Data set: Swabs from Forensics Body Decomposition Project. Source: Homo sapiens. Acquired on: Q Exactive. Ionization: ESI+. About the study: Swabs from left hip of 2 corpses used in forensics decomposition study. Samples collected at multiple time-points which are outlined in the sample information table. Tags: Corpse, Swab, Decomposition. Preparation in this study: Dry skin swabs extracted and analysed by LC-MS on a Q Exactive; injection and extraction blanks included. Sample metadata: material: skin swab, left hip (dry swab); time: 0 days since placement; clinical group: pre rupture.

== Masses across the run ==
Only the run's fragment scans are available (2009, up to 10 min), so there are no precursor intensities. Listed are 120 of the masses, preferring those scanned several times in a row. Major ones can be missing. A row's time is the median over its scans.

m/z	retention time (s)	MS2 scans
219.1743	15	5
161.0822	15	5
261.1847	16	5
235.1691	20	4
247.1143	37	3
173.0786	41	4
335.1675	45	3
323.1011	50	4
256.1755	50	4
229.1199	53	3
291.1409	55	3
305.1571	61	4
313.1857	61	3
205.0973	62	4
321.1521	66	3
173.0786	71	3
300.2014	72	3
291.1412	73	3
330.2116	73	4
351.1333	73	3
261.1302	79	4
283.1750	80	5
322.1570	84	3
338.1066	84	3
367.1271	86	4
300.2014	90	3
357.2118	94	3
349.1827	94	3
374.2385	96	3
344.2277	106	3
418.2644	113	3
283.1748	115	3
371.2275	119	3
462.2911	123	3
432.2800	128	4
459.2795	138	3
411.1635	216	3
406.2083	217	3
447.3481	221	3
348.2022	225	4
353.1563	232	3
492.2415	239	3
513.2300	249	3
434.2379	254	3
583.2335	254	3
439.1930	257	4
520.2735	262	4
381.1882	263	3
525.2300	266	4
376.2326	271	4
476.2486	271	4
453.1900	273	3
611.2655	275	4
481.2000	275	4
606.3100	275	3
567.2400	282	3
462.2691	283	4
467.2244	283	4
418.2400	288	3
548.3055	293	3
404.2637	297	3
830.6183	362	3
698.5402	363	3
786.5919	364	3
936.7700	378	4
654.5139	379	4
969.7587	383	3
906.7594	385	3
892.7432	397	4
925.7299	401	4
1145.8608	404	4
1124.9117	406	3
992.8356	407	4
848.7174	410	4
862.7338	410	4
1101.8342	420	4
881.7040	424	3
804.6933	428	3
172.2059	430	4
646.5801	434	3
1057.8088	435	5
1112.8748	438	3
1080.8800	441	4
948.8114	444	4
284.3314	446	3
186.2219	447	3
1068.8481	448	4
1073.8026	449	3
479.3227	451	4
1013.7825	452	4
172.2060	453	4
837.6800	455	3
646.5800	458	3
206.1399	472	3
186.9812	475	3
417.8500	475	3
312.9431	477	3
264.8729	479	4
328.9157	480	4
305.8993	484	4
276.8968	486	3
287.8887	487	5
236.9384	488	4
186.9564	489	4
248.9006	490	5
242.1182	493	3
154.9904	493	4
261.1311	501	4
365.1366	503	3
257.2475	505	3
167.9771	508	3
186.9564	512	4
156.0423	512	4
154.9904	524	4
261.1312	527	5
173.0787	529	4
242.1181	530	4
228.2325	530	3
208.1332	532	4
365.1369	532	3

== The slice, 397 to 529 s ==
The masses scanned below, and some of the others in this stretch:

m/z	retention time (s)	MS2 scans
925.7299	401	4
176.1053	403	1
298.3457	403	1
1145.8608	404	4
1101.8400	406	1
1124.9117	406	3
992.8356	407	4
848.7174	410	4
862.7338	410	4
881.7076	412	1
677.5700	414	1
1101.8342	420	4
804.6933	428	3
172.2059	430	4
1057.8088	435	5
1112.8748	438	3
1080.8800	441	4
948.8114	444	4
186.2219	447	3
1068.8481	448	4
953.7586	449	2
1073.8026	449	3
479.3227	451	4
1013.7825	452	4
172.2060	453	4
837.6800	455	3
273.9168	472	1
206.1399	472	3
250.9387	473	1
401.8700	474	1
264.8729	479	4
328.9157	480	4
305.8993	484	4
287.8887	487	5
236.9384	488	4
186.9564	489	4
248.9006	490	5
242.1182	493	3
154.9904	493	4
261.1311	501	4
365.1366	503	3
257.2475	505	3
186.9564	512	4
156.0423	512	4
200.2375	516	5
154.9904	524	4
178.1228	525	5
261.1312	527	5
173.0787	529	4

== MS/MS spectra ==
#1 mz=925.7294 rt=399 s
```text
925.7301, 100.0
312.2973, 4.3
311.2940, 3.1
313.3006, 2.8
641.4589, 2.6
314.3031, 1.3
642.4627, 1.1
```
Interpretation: Tentative composition C52H102NaO11+.

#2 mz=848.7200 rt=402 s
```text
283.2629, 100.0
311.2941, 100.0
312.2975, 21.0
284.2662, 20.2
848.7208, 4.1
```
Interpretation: Likely CCCCCCCCCCCCCCCCCC(=O)OCCOCCOCCOCCOCCOCCOCCOC(=O)CCCCCCCCCCCCCCC or a close isomer (C48H94O10, [M+NH4]+). Confidence 0.75. Class: Glycerolipids.
Peak formulas, by exact mass:
  283.2629 C18H35O2+
  311.2941 C20H39O2+
  848.7208 C48H98NO10+ (precursor)

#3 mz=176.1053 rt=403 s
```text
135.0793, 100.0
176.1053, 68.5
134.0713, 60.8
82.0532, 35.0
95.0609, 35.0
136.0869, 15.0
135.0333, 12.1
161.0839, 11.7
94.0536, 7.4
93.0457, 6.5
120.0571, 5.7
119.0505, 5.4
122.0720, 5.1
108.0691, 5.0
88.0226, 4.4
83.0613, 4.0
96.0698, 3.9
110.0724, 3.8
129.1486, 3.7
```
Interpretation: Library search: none. No confident formula. Small ions: 136.0869 C7H10N3+, 134.0713 C7H8N3+.

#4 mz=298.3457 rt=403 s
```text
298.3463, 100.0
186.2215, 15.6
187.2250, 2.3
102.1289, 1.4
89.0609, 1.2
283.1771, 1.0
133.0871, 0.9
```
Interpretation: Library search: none. Tentative formulas, best first: C20H44N+ 0.50. Under C20H44N+: assigned product ions: 186.2215 C12H28N+, 102.1289 C6H16N+.

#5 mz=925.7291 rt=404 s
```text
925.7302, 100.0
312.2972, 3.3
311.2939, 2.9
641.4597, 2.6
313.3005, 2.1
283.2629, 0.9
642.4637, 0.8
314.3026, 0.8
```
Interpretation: Tentative composition C52H102NaO11+.

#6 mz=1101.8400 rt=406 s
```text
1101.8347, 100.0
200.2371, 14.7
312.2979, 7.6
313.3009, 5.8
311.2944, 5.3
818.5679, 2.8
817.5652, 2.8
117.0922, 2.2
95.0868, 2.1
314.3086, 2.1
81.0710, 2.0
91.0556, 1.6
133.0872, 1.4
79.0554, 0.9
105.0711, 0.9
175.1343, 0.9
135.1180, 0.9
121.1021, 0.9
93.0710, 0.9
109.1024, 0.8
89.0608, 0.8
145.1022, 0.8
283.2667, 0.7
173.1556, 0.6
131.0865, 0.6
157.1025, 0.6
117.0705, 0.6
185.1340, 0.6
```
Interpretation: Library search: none. No confident formula. Small ions: 145.1022 C11H13+, 121.1021 C9H13+.

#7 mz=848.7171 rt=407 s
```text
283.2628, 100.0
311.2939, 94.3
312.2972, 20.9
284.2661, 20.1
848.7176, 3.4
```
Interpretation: Likely CCCCCCCCCCCCCCCCCC(=O)OCCOCCOCCOCCOCCOCCOCCOC(=O)CCCCCCCCCCCCCCC or a close isomer (C48H94O10, [M+NH4]+). Confidence 0.75. Class: Glycerolipids.
Peak formulas, by exact mass:
  283.2628 C18H35O2+
  311.2939 C20H39O2+
  848.7176 C48H98NO10+ (precursor)

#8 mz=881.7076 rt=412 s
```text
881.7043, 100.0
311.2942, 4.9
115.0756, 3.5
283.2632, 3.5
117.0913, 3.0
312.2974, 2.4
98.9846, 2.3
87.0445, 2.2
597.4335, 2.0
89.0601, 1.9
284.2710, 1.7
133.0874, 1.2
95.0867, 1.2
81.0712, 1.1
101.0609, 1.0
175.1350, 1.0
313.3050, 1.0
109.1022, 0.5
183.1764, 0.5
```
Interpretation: Tentative composition C50H98NaO10+. This scan alone may not settle the call. Confidence 0.69.
Chance of each structure for C50H98O10 [M+Na]+:
  CCCCCCCCCCCCCCCCCC(=O)OCCOCCOCCOCCOCCOCCOCCOC(=O)CCCCCCCCCCCCCCCCC (0.28)
  CCCCCCCCCCCCCCCCCC(=O)OCC(COCCOCCOCCOCCOCCOC)OC(=O)CCCCCCCCCCCCCCCCC (0.03)
  other (0.69)
Peak formulas, by exact mass:
  87.0445 C4H7O2+
  101.0609 C5H9O2+
  109.1022 C8H13+
  115.0756 C6H11O2+
  117.0913 C6H13O2+
  283.2632 C18H35O2+
  311.2942 C20H39O2+
  597.4335 C32H62NaO8+
  881.7043 C50H98NaO10+ (precursor)

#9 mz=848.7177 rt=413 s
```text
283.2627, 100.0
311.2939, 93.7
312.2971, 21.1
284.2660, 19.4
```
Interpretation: Likely CCCCCCCCCCCCCCCCCC(=O)OCCOCCOCCOCCOCCOCCOCCOC(=O)CCCCCCCCCCCCCCC or a close isomer (C48H94O10, [M+NH4]+). Confidence 0.75. Class: Glycerolipids.
Peak formulas, by exact mass:
  283.2627 C18H35O2+
  311.2939 C20H39O2+

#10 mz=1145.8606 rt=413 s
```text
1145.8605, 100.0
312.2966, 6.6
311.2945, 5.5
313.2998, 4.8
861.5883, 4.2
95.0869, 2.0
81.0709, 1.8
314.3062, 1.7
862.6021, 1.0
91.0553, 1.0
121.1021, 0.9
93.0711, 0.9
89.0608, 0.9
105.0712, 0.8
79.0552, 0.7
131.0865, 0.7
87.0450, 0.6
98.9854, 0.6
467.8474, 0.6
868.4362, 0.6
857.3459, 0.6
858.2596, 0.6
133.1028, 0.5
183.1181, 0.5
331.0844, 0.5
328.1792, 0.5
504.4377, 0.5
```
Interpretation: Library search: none. No confident formula. Small ions: 131.0865 C10H11+, 121.1021 C9H13+, 87.0450 C4H7O2+.

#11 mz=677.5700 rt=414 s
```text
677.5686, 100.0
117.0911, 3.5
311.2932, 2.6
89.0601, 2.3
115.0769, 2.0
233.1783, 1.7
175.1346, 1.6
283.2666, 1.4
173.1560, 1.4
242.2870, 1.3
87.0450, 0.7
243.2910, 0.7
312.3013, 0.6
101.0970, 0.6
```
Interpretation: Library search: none. No confident formula. Small ions: 101.0970 C6H13O+, 89.0601 C4H9O2+, 87.0450 C4H7O2+.

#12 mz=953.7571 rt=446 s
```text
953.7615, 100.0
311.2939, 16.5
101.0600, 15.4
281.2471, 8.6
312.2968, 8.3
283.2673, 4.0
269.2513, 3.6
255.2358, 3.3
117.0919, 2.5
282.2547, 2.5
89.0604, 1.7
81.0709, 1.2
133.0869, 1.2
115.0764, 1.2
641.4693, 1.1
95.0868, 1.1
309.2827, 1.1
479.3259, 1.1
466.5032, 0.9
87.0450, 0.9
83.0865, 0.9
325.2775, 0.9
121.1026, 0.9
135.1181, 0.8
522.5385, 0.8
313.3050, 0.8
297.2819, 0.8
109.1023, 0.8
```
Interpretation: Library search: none. No confident formula. Small ions: 117.0919 C6H13O2+, 115.0764 C6H11O2+, 101.0600 C5H9O2+, 89.0604 C4H9O2+, 87.0450 C4H7O2+, 83.0865 C6H11+.

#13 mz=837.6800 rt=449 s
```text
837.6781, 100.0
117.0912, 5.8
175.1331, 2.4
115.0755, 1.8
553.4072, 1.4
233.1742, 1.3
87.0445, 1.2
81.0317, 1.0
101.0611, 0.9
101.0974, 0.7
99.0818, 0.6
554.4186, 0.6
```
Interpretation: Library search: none. No confident formula. Small ions: 117.0912 C6H13O2+, 115.0755 C6H11O2+, 87.0445 C4H7O2+.

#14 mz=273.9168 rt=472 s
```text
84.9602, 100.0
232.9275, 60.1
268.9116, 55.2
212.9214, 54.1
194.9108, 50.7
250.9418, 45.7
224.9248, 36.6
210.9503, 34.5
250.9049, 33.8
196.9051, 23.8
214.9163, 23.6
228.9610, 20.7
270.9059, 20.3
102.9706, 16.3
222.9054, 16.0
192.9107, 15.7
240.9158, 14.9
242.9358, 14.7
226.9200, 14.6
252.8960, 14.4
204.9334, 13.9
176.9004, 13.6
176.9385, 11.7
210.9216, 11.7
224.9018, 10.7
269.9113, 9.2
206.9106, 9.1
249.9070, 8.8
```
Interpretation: Likely inorganic or metal-containing ion. Confidence 0.80.

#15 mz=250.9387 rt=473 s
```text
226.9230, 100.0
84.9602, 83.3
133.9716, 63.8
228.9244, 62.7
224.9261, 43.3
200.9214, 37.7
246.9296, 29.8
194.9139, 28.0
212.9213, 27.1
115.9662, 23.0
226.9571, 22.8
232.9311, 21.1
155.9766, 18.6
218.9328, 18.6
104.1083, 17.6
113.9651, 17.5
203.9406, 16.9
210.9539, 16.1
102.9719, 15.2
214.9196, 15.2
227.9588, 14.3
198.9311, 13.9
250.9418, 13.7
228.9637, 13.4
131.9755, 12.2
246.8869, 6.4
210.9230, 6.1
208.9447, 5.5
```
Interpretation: Likely inorganic or metal-containing ion. Confidence 0.65.

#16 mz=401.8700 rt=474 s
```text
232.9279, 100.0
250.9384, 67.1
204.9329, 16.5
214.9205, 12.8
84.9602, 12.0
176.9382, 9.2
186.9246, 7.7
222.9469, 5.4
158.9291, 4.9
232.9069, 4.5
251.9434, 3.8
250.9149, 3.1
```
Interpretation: Likely inorganic or metal-containing ion. Confidence 0.80.

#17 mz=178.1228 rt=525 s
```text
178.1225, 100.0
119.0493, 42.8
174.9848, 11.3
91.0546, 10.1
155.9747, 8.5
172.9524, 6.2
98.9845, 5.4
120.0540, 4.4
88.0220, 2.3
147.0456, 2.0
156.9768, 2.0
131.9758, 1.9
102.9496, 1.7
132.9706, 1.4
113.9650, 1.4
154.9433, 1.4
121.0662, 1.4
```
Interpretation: Tentative composition C11H16NO+. Confidence 0.87.
Peak formulas, by exact mass:
  91.0546 C7H7+
  119.0493 C8H7O+
  178.1225 C11H16NO+ (precursor)

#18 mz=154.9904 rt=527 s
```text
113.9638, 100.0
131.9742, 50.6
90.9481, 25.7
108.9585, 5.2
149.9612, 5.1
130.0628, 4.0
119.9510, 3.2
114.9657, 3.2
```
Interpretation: Likely inorganic or metal-containing ion. Confidence 0.80.

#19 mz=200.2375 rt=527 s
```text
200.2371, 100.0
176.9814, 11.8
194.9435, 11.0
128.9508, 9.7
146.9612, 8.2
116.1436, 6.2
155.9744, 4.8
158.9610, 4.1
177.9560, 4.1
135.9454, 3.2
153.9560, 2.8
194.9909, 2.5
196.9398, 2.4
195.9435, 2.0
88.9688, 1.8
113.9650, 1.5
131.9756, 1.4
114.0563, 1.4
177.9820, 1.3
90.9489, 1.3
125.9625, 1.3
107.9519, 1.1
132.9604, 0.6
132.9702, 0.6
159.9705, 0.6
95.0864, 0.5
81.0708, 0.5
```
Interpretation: Likely inorganic or metal-containing ion. Confidence 0.80.

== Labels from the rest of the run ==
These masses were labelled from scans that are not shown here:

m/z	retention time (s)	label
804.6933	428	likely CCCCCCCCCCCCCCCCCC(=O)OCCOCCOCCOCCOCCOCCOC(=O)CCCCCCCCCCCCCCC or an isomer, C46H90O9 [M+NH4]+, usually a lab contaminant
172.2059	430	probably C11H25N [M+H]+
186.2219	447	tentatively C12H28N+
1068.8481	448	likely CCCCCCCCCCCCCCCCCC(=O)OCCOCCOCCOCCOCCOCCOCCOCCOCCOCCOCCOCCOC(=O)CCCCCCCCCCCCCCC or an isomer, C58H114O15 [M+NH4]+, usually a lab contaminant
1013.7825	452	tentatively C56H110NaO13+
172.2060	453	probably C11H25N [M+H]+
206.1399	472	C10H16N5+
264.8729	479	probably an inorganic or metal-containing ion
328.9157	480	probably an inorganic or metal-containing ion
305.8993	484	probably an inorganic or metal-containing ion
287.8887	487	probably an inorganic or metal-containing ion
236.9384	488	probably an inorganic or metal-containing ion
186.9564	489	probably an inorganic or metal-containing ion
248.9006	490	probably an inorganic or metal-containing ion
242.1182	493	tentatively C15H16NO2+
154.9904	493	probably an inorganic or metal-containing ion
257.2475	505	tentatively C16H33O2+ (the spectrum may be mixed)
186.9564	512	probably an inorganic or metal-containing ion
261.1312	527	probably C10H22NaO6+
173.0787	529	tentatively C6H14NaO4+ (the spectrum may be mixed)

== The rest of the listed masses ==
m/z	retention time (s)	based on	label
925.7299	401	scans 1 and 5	tentatively C52H102NaO11+
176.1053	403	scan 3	unassigned
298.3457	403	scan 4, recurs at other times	unassigned (perhaps background, or a peak's tail)
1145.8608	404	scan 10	unassigned
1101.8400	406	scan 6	unassigned
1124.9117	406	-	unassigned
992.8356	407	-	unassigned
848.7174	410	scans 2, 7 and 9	likely CCCCCCCCCCCCCCCCCC(=O)OCCOCCOCCOCCOCCOCCOCCOC(=O)CCCCCCCCCCCCCCC or an isomer, C48H94O10 [M+NH4]+, usually a lab contaminant
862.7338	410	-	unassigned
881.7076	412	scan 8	tentatively C50H98NaO10+
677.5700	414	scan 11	unassigned
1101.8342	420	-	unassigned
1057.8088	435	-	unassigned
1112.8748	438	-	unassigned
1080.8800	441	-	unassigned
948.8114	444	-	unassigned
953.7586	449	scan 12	unassigned
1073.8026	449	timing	probably [M+Na]+ of the molecule that gives 1068.8481 (C58H114O15), usually a lab contaminant
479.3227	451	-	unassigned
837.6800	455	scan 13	unassigned
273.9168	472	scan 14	probably an inorganic or metal-containing ion
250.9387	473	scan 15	probably an inorganic or metal-containing ion
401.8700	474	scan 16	probably an inorganic or metal-containing ion
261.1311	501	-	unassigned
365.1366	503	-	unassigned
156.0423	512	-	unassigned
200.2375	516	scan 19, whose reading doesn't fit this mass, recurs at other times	unassigned (perhaps background, or a peak's tail)
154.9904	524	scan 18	probably an inorganic or metal-containing ion
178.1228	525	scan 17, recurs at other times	tentatively C11H16NO+ (perhaps background, or a peak's tail)

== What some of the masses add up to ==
- At 448 s, 2 masses probably come from one molecule, likely CCCCCCCCCCCCCCCCCC(=O)OCCOCCOCCOCCOCCOCCOCCOCCOCCOCCOCCOCCOC(=O)CCCCCCCCCCCCCCC or an isomer (C58H114O15), usually a lab contaminant: 1068.8481 [M+NH4]+ and 1073.8026 [M+Na]+.